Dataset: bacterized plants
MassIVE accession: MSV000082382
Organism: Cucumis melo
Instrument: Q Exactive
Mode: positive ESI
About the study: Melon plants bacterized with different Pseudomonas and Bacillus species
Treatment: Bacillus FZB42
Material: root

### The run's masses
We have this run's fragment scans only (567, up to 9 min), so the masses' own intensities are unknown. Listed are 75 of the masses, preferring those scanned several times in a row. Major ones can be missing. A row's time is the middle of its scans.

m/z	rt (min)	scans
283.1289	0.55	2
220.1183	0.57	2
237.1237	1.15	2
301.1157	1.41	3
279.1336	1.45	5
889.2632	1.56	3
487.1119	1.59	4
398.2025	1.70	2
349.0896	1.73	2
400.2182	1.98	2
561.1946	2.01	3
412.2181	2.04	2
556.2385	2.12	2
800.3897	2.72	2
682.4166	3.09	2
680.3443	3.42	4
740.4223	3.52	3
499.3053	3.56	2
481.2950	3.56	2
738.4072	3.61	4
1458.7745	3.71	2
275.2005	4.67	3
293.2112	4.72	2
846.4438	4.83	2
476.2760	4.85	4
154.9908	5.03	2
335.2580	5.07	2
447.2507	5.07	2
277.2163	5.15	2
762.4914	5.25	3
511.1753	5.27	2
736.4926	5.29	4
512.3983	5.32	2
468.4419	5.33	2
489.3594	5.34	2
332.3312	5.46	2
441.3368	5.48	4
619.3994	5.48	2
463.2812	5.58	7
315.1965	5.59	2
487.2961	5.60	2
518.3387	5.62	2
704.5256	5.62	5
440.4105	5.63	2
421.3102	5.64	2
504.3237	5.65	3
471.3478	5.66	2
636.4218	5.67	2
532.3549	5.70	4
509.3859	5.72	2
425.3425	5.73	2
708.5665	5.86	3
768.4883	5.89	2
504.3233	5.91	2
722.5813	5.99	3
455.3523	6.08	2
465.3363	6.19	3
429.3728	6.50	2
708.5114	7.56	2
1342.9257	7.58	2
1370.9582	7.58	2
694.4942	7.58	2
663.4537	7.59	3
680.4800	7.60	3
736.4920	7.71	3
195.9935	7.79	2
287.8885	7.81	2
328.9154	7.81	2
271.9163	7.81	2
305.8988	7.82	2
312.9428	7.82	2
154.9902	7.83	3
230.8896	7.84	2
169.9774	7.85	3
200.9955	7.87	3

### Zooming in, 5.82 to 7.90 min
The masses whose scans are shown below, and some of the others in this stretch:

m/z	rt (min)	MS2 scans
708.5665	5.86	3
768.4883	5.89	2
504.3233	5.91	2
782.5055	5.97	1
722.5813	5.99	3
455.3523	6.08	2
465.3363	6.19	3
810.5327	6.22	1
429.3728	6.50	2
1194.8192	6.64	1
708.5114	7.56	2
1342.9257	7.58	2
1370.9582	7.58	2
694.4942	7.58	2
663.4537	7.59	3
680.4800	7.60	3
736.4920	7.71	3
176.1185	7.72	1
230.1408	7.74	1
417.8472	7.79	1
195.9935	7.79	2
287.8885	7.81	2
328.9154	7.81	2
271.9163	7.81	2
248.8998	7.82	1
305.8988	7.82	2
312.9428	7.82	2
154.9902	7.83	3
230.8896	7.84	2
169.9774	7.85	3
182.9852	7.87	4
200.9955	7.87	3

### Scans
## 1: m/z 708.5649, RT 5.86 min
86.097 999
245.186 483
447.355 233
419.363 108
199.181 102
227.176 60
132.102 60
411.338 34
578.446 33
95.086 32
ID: Best ion formula, uncertain: C39H74N5O6+. This ion alone may not settle the call. Confidence 0.72.

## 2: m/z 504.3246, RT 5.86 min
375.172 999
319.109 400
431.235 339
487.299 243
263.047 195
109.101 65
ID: Tentatively CC(C)(C)c1cc2c(c(C(C)(C)C)c1)OP(=O)(O)Oc1c(cc(C(C)(C)C)cc1C(C)(C)C)C2 (C29H43O4P, [M+NH4]+). Confidence 0.63.
Candidates for C29H43O4P [M+NH4]+, with the chance of each:
CC(C)(C)c1cc2c(c(C(C)(C)C)c1)OP(=O)(O)Oc1c(cc(C(C)(C)C)cc1C(C)(C)C)C2, p=0.63
other, p=0.37

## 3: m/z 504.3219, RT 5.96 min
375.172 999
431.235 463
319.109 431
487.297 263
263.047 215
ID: Tentatively CC(C)(C)c1cc2c(c(C(C)(C)C)c1)OP(=O)(O)Oc1c(cc(C(C)(C)C)cc1C(C)(C)C)C2 (C29H43O4P, [M+NH4]+). Confidence 0.63.
Candidates for C29H43O4P [M+NH4]+, with the chance of each:
CC(C)(C)c1cc2c(c(C(C)(C)C)c1)OP(=O)(O)Oc1c(cc(C(C)(C)C)cc1C(C)(C)C)C2, p=0.63
other, p=0.37

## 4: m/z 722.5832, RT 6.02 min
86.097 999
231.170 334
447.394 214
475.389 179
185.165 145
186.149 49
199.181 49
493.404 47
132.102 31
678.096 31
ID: Best ion formula, uncertain: C40H76N5O6+. A better scan would help confirm this. Confidence 0.69.

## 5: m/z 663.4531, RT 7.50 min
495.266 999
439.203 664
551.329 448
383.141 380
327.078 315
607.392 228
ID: Likely Tris(2,4-di-tert-butylphenyl)phosphate, CC(C)(C)c1ccc(OP(=O)(Oc2ccc(C(C)(C)C)cc2C(C)(C)C)Oc2ccc(C(C)(C)C)cc2C(C)(C)C)c(C(C)(C)C)c1 (C42H63O4P, [M+H]+). Confidence 0.77.
Candidates for C42H63O4P [M+H]+, with the chance of each:
Tris(2,4-di-tert-butylphenyl)phosphate, CC(C)(C)c1ccc(OP(=O)(Oc2ccc(C(C)(C)C)cc2C(C)(C)C)Oc2ccc(C(C)(C)C)cc2C(C)(C)C)c(C(C)(C)C)c1, p=0.77
tris(3,5-ditert-butylphenyl) phosphate, CC(C)(C)c1cc(OP(=O)(Oc2cc(C(C)(C)C)cc(C(C)(C)C)c2)Oc2cc(C(C)(C)C)cc(C(C)(C)C)c2)cc(C(C)(C)C)c1, p=0.04
other, p=0.19

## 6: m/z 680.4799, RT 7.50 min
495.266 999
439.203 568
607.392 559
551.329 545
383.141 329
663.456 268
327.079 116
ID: Comes out with scan 5, and together they fit one molecule, C42H63O4P, as [M+H]+ there and [M+NH4]+ here. Likely Tris(2,4-di-tert-butylphenyl)phosphate, CC(C)(C)c1ccc(OP(=O)(Oc2ccc(C(C)(C)C)cc2C(C)(C)C)Oc2ccc(C(C)(C)C)cc2C(C)(C)C)c(C(C)(C)C)c1 (C42H63O4P, [M+NH4]+). Confidence 0.84.
Candidates for C42H63O4P [M+NH4]+, with the chance of each:
Tris(2,4-di-tert-butylphenyl)phosphate, CC(C)(C)c1ccc(OP(=O)(Oc2ccc(C(C)(C)C)cc2C(C)(C)C)Oc2ccc(C(C)(C)C)cc2C(C)(C)C)c(C(C)(C)C)c1, p=0.84
other, p=0.16

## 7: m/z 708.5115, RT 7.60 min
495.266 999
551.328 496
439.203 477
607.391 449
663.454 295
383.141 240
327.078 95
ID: Tentative formulas, best first: C44H71NO4P+, score 0.10. Mass differences fit C2H7N to 663.454.

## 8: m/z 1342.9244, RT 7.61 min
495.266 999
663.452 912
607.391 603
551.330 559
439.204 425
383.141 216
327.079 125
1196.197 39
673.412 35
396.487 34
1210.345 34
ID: Appears at about the same time as scan 5, and together they fit one molecule, C42H63O4P, as [M+H]+ there and [2M+NH4]+ here. The ion is then C84H130NO8P2+.

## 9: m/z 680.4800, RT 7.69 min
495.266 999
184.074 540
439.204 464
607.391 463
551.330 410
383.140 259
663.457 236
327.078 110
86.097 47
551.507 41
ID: Comes out with scan 5, and the two masses fit one molecule, C42H63O4P, as [M+H]+ there and [M+NH4]+ here. The ion is then C42H67NO4P+.

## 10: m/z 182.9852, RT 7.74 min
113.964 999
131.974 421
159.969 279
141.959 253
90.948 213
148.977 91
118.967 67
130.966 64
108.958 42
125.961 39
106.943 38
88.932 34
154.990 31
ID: Likely iron adduct ion: FeC5H7N2O2+. Confidence 0.91.

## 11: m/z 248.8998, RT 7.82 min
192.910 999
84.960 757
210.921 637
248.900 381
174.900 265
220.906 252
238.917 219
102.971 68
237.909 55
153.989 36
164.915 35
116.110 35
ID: Reads as inorganic or metal-containing ion. Confidence 0.80.

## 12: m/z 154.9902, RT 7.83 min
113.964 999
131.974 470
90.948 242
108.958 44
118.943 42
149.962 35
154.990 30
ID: Reads as inorganic or metal-containing ion. Confidence 0.80.

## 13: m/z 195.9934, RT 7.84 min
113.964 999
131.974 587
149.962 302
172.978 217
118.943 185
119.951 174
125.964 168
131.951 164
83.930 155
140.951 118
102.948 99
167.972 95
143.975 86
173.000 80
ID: Reads as inorganic or metal-containing ion. Confidence 0.80.

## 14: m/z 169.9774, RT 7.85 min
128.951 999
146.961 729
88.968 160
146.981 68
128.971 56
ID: Reads as inorganic or metal-containing ion. Confidence 0.80.

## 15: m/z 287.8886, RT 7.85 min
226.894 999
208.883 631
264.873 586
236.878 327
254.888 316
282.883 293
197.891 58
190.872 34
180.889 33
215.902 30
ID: Reads as inorganic or metal-containing ion. Confidence 0.80.

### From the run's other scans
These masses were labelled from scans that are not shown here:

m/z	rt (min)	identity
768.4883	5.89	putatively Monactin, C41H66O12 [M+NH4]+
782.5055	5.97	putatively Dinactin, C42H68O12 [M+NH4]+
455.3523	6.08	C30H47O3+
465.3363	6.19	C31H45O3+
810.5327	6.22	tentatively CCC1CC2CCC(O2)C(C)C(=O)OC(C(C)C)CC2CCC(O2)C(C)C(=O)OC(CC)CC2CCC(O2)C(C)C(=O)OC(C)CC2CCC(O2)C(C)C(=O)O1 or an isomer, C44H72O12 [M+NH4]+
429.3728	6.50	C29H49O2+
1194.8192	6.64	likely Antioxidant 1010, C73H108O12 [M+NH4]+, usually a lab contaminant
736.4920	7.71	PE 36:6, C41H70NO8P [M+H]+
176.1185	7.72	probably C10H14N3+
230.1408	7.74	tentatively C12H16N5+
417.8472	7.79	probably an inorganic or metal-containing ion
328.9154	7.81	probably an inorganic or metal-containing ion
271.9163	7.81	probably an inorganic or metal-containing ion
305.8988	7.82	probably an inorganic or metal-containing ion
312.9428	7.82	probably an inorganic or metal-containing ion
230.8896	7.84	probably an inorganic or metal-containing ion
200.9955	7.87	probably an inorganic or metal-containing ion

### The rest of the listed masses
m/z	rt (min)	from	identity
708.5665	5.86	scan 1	tentatively C39H74N5O6+
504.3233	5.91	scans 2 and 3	tentatively CC(C)(C)c1cc2c(c(C(C)(C)C)c1)OP(=O)(O)Oc1c(cc(C(C)(C)C)cc1C(C)(C)C)C2, C29H43O4P [M+NH4]+, usually a lab contaminant
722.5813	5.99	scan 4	tentatively C40H76N5O6+
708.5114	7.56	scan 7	unknown
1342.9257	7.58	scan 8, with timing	probably [2M+NH4]+ of the molecule that gives 663.4537 (likely Tris(2,4-di-tert-butylphenyl)phosphate), usually a lab contaminant
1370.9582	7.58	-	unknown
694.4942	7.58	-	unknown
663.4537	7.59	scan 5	likely Tris(2,4-di-tert-butylphenyl)phosphate, C42H63O4P [M+H]+, usually a lab contaminant
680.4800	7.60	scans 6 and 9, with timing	probably [M+NH4]+ of the molecule that gives 663.4537 (likely Tris(2,4-di-tert-butylphenyl)phosphate), usually a lab contaminant
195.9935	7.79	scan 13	probably an inorganic or metal-containing ion
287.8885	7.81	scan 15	probably an inorganic or metal-containing ion
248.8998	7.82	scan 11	probably an inorganic or metal-containing ion
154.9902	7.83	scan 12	probably an inorganic or metal-containing ion
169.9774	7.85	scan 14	probably an inorganic or metal-containing ion
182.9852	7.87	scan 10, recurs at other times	probably an iron adduct ion (perhaps background, or a peak's tail)

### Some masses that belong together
- At 7.59 min, 3 masses probably come from one molecule, likely Tris(2,4-di-tert-butylphenyl)phosphate (C42H63O4P), usually a lab contaminant: 663.4537 [M+H]+, 680.4800 [M+NH4]+ and 1342.9257 [2M+NH4]+.